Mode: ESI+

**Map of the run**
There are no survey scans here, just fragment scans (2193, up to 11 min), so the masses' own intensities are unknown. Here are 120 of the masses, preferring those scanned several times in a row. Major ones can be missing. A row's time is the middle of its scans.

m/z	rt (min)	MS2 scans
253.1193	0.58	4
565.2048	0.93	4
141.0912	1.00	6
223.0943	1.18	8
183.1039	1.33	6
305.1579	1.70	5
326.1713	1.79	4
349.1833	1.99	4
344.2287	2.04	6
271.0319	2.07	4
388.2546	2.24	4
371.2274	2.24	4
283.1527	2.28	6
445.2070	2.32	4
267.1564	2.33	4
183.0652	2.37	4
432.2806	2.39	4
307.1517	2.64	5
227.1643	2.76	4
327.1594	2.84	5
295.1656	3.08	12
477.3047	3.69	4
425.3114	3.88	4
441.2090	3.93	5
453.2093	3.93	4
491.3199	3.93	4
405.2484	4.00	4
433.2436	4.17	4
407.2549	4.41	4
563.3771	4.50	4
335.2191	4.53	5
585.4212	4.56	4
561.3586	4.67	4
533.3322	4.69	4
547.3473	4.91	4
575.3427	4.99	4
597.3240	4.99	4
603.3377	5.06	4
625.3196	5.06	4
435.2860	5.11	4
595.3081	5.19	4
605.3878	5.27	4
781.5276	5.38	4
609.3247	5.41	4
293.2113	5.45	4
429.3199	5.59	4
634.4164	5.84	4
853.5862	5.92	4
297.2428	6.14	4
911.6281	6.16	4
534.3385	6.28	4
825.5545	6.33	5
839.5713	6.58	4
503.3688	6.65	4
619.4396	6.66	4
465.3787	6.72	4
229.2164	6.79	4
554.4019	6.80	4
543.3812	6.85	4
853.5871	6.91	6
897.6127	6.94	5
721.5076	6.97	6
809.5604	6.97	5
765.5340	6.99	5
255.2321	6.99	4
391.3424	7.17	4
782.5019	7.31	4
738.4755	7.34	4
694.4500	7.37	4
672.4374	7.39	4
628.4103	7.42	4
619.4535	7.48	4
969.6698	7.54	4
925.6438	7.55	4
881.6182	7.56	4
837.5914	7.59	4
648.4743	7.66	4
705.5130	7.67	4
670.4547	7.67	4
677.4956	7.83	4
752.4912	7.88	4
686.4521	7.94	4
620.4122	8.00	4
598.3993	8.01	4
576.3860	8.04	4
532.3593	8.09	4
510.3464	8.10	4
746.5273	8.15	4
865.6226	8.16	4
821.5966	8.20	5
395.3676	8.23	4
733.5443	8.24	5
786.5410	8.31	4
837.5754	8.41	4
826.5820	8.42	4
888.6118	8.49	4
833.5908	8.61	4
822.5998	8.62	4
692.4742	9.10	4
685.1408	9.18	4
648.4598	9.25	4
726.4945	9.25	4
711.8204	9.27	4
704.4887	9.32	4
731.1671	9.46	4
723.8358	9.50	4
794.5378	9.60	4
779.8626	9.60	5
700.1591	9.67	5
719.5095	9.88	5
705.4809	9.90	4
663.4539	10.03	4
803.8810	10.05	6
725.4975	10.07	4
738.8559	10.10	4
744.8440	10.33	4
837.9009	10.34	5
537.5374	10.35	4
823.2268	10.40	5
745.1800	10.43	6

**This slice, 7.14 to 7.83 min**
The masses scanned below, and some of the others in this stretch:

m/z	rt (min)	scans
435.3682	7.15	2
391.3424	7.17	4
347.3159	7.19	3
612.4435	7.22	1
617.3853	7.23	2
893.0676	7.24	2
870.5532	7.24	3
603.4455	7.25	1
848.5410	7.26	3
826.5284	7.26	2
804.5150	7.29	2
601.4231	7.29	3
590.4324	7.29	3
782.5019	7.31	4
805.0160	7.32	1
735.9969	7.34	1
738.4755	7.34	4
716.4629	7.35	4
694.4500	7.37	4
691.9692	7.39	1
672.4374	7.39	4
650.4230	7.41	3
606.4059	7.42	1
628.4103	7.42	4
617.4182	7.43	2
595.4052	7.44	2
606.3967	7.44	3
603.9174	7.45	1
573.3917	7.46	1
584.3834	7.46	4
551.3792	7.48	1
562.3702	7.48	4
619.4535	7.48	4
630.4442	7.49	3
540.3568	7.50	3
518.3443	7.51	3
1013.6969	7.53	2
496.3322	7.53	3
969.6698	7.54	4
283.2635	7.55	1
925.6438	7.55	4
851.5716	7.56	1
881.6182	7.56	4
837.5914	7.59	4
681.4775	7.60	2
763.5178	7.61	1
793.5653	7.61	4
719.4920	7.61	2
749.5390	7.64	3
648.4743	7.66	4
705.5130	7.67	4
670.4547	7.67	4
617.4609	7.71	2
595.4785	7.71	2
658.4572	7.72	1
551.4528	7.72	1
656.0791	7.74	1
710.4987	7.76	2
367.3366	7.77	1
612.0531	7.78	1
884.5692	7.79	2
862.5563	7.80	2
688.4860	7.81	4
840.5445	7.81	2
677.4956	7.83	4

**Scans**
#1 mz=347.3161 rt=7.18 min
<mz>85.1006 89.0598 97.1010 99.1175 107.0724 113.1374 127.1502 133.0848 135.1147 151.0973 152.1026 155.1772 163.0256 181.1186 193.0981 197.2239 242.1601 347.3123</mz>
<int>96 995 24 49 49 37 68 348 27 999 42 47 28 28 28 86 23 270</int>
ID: C20H43O4+; most likely C20H42O4 as [M+H]+. No structure assigned. A better scan would help confirm this. (p = 0.85).
Annotated peaks: 347.3123 precursor; 151.0973 C6H15O4+ (C14H28 lost); 99.1175 C7H15+; 85.1006 C6H13+
Candidates for C20H42O4 [M+H]+, with the chance of each: 2-[2-(2-tetradecoxyethoxy)ethoxy]ethanol, CCCCCCCCCCCCCCOCCOCCOCCO (34%); 2-[2-(2-tetradecan-5-yloxyethoxy)ethoxy]ethanol, CCCCCCCCCC(CCCC)OCCOCCOCCO (3%); not listed (63%)

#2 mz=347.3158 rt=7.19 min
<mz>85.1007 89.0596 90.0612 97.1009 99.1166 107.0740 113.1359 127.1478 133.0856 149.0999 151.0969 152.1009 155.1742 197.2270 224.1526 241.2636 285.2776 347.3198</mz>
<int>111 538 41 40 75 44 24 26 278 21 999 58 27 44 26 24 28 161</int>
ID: [M+H]+ of C20H42O4; probably 2-[2-(2-tetradecoxyethoxy)ethoxy]ethanol, CCCCCCCCCCCCCCOCCOCCOCCO or a near isomer. (p = 0.71).
Annotated peaks: 347.3198 precursor; 197.2270 C14H29+ (C6H14O4 lost); 151.0969 C6H15O4+ (C14H28 lost); 99.1166 C7H15+; 85.1007 C6H13+

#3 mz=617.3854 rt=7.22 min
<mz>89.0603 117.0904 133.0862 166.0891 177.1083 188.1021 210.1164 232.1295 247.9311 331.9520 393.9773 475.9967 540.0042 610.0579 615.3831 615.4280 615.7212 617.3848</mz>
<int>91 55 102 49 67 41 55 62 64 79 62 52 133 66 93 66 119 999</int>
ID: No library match. Formula: undetermined. Small ions: 133.0862 C6H13O3+, 89.0603 C4H9O2+. Often a marker: 133.0862 (polyethylene glycol unit), 89.0603 (polyethylene glycol unit); isomers are possible.

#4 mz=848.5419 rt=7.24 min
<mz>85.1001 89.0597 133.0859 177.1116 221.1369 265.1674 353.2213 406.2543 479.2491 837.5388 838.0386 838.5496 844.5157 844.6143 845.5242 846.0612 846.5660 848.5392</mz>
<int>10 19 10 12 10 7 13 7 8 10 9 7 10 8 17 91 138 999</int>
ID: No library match. Formula: undetermined. Small ions: 133.0859 C6H13O3+, 89.0597 C4H9O2+.

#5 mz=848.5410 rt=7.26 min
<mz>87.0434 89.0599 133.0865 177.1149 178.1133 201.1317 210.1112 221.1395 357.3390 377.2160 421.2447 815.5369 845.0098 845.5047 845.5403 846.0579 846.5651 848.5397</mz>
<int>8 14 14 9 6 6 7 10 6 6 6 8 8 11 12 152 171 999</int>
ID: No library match. Formula: undetermined. Small ions: 133.0865 C6H13O3+, 89.0599 C4H9O2+.

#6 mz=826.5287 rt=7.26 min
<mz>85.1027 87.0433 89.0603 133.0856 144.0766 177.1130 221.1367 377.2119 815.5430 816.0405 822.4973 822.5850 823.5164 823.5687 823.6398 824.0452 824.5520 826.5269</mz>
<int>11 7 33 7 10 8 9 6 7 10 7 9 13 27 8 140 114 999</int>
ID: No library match. Formula: undetermined. Small ions: 144.0766 C5H10N3O2+, 89.0603 C4H9O2+. Often a marker: 89.0603 (polyethylene glycol unit); isomers are possible.

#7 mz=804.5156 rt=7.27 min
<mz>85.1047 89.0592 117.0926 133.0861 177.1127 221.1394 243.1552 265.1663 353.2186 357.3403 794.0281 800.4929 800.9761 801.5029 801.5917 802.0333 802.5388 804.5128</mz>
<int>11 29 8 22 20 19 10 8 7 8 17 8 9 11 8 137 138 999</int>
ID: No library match. Formula: undetermined. Small ions: 133.0861 C6H13O3+, 89.0592 C4H9O2+. Often a marker: 133.0861 (polyethylene glycol unit), 89.0592 (polyethylene glycol unit); isomers are possible.

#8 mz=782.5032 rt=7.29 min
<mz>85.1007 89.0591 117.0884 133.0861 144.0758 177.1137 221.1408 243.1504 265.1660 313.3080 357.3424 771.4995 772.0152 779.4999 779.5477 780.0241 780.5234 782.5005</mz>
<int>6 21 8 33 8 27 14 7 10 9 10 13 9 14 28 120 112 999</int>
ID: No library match. Formula: undetermined. Small ions: 133.0861 C6H13O3+, 89.0591 C4H9O2+, 85.1007 C6H13+. Often a marker: 133.0861 (polyethylene glycol unit), 89.0591 (polyethylene glycol unit); isomers are possible.

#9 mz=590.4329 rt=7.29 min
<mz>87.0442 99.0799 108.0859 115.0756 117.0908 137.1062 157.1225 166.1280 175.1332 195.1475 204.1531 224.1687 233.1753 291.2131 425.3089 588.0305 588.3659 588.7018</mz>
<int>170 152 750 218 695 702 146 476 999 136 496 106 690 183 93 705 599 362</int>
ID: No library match. Formula: undetermined. Small ions: 157.1225 C9H17O2+, 115.0756 C6H11O2+, 87.0442 C4H7O2+.

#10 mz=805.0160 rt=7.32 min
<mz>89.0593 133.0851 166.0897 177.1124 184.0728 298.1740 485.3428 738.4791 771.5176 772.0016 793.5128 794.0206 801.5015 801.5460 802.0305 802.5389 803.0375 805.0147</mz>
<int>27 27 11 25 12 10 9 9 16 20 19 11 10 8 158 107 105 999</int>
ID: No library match. Formula: undetermined. Small ions: 89.0593 C4H9O2+. Often a marker: 89.0593 (polyethylene glycol unit); isomers are possible.

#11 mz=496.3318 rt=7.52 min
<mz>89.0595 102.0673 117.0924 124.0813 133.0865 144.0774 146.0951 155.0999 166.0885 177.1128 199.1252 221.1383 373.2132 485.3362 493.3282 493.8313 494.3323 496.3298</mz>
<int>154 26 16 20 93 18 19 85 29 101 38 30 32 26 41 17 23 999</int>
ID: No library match. Formula: undetermined. Small ions: 133.0865 C6H13O3+, 89.0595 C4H9O2+. Often a marker: 133.0865 (polyethylene glycol unit), 89.0595 (polyethylene glycol unit); isomers are possible.

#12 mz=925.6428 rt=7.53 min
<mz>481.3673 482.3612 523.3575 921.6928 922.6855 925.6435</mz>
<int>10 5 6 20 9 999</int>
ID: Best ion formula, uncertain: C46H94NaO16+. Another ion of the same compound would help confirm this.

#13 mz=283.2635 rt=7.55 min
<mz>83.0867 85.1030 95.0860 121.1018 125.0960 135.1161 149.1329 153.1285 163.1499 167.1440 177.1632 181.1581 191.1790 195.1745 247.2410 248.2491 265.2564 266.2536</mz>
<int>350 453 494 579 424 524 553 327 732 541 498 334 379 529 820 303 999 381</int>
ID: Composition C18H35O2+; not identified further. A better scan would help confirm this.

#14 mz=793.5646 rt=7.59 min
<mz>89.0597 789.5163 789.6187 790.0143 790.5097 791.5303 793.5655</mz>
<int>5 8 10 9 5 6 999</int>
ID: Best ion formula, uncertain: C40H82NaO13+. Another ion of the same compound would help confirm this.

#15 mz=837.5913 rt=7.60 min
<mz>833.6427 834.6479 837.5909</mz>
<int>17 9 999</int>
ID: Best ion formula, uncertain: C42H86NaO14+. Another ion of the same compound would help confirm this.

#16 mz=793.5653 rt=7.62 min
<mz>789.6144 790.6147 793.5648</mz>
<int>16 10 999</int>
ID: Best ion formula, uncertain: C40H82NaO13+. Another ion of the same compound would help confirm this.

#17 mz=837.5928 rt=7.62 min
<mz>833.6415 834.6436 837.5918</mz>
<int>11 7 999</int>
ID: Best ion formula, uncertain: C42H86NaO14+. Another ion of the same compound would help confirm this.

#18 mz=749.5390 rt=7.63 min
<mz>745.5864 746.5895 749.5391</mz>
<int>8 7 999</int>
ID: Best ion formula, uncertain: C38H78NaO12+. Another ion of the same compound would help confirm this.

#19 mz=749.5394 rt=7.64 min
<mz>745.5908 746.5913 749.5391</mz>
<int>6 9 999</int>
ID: Best ion formula, uncertain: C38H78NaO12+. Another ion of the same compound would help confirm this.

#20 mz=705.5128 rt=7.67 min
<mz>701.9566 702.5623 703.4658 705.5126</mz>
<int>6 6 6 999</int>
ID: Best ion formula, uncertain: C36H74NaO11+. Another ion of the same compound would help confirm this.

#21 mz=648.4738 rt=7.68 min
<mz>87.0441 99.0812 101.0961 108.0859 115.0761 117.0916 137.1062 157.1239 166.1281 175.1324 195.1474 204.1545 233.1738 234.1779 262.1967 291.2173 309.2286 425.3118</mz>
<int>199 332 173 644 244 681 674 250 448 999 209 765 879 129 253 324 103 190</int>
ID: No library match. Formula: undetermined. Small ions: 117.0916 C6H13O2+, 115.0761 C6H11O2+, 101.0961 C6H13O+, 99.0812 C6H11O+, 87.0441 C4H7O2+.

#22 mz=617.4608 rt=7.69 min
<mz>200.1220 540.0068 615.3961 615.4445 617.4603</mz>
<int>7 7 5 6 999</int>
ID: Best ion formula, uncertain: C32H66NaO9+. Another ion of the same compound would help confirm this.

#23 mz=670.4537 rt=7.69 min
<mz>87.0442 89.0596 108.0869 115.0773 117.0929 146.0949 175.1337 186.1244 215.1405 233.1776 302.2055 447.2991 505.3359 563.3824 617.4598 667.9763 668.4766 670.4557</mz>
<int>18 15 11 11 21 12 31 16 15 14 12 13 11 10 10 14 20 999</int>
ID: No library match. Formula: undetermined. Small ions: 89.0596 C4H9O2+, 87.0442 C4H7O2+. Often a marker: 89.0596 (polyethylene glycol unit); isomers are possible.

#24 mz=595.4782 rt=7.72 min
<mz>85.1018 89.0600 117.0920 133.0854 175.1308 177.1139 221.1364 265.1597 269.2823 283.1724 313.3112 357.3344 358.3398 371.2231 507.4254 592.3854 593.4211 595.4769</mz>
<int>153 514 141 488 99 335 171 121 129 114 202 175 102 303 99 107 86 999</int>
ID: Best ion formula, uncertain: C32H67O9+. A better scan would help confirm this.

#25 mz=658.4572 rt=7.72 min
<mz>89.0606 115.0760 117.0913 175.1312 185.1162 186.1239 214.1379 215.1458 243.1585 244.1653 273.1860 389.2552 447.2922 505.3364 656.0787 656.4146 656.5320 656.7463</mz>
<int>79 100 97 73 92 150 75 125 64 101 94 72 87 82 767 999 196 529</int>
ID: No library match. Formula: undetermined. Small ions: 117.0913 C6H13O2+, 115.0760 C6H11O2+.

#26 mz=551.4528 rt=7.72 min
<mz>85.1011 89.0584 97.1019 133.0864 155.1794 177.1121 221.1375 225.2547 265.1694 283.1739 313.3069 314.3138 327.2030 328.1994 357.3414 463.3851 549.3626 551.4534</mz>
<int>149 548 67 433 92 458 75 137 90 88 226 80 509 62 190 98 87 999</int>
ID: Composition C30H63O8+; not identified further. A better scan would help confirm this.

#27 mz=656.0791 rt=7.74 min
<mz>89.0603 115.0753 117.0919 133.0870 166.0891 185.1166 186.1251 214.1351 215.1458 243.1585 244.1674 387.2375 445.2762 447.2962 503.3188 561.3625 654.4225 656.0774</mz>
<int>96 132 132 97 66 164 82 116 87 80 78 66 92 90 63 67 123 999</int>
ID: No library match. Formula: undetermined. Small ions: 117.0919 C6H13O2+, 115.0753 C6H11O2+, 89.0603 C4H9O2+. Often a marker: 89.0603 (polyethylene glycol unit); isomers are possible.

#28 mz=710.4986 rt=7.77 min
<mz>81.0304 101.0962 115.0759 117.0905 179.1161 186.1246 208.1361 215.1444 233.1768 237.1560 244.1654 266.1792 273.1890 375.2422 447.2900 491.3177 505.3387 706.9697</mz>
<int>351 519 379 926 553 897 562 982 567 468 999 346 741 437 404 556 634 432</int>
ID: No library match. Formula: undetermined. Small ions: 115.0759 C6H11O2+, 101.0962 C6H13O+.

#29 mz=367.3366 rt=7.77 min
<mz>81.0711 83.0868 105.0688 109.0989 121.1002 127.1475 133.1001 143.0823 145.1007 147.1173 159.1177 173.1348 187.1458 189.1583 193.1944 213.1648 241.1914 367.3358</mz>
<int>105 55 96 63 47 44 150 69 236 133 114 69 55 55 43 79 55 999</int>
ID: Composition C27H43+; not identified further.

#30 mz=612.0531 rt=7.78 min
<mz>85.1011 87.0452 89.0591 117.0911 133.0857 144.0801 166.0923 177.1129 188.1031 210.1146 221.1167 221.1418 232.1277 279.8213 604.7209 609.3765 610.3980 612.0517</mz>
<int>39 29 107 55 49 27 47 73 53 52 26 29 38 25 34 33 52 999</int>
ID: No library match. Formula: undetermined. Small ions: 117.0911 C6H13O2+, 89.0591 C4H9O2+, 85.1011 C6H13+. Often a marker: 89.0591 (polyethylene glycol unit); isomers are possible.

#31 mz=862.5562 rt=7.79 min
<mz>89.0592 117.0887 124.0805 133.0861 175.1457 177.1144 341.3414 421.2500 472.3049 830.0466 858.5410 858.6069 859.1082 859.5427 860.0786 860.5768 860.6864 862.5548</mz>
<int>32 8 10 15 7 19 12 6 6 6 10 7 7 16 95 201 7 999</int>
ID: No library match. Formula: undetermined. Small ions: 133.0861 C6H13O3+, 89.0592 C4H9O2+. Often a marker: 89.0592 (polyethylene glycol unit); isomers are possible.

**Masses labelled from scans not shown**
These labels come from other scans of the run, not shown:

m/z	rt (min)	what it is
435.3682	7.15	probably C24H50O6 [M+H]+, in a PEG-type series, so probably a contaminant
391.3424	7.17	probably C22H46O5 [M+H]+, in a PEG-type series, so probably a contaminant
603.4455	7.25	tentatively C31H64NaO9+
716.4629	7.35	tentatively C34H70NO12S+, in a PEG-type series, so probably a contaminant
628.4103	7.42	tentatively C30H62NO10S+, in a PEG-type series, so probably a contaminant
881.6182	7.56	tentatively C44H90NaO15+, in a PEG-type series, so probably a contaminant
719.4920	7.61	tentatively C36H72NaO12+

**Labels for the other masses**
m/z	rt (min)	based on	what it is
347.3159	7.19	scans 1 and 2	likely 2-[2-(2-tetradecoxyethoxy)ethoxy]ethanol or an isomer, C20H42O4 [M+H]+, usually a lab contaminant
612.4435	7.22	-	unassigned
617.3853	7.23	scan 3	unassigned
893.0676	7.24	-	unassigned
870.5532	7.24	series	probably a PEG-type polymer or detergent, in a series with steps of C2H4O
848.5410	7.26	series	probably a PEG-type polymer or detergent, in a series with steps of C2H4O
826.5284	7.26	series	probably a PEG-type polymer or detergent, in a series with steps of C2H4O
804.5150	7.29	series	probably a PEG-type polymer or detergent, in a series with steps of C2H4O
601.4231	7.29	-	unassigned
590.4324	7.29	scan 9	unassigned
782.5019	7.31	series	probably a PEG-type polymer or detergent, in a series with steps of C2H4O
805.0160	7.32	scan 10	unassigned
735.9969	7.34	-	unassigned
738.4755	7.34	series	probably a PEG-type polymer or detergent, in a series with steps of C2H4O
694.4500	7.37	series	probably a PEG-type polymer or detergent, in a series with steps of C2H4O
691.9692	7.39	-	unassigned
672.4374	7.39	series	probably a PEG-type polymer or detergent, in a series with steps of C2H4O
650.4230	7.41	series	probably a PEG-type polymer or detergent, in a series with steps of C2H4O
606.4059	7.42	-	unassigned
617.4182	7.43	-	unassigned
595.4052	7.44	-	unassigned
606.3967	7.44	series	probably a PEG-type polymer or detergent, in a series with steps of C2H4O
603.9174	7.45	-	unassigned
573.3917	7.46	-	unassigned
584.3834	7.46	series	probably a PEG-type polymer or detergent, in a series with steps of C2H4O
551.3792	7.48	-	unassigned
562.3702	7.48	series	probably a PEG-type polymer or detergent, in a series with steps of C2H4O
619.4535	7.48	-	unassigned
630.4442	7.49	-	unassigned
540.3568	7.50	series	probably a PEG-type polymer or detergent, in a series with steps of C2H4O
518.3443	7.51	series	probably a PEG-type polymer or detergent, in a series with steps of C2H4O
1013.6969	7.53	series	probably a PEG-type polymer or detergent, in a series with steps of C2H4O
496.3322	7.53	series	probably a PEG-type polymer or detergent, in a series with steps of C2H4O
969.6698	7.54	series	probably a PEG-type polymer or detergent, in a series with steps of C2H4O
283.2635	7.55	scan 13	probably C18H35O2+
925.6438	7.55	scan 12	tentatively C46H94NaO16+, in a PEG-type series, so probably a contaminant
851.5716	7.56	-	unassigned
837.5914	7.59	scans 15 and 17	tentatively C42H86NaO14+, in a PEG-type series, so probably a contaminant
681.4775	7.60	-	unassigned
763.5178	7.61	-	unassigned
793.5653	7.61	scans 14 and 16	tentatively C40H82NaO13+, in a PEG-type series, so probably a contaminant
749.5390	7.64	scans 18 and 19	tentatively C38H78NaO12+, in a PEG-type series, so probably a contaminant
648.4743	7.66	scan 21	unassigned
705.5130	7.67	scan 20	tentatively C36H74NaO11+, in a PEG-type series, so probably a contaminant
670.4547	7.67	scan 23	unassigned
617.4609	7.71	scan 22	tentatively C32H66NaO9+
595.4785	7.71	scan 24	tentatively C32H67O9+
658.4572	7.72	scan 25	unassigned
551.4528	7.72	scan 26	probably C30H63O8+
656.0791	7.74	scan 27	unassigned
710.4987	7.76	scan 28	unassigned
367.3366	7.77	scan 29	probably C27H43+
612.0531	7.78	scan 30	unassigned
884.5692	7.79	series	probably a PEG-type polymer or detergent, in a series with steps of C2H4O
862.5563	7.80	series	probably a PEG-type polymer or detergent, in a series with steps of C2H4O
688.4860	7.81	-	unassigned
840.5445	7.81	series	probably a PEG-type polymer or detergent, in a series with steps of C2H4O
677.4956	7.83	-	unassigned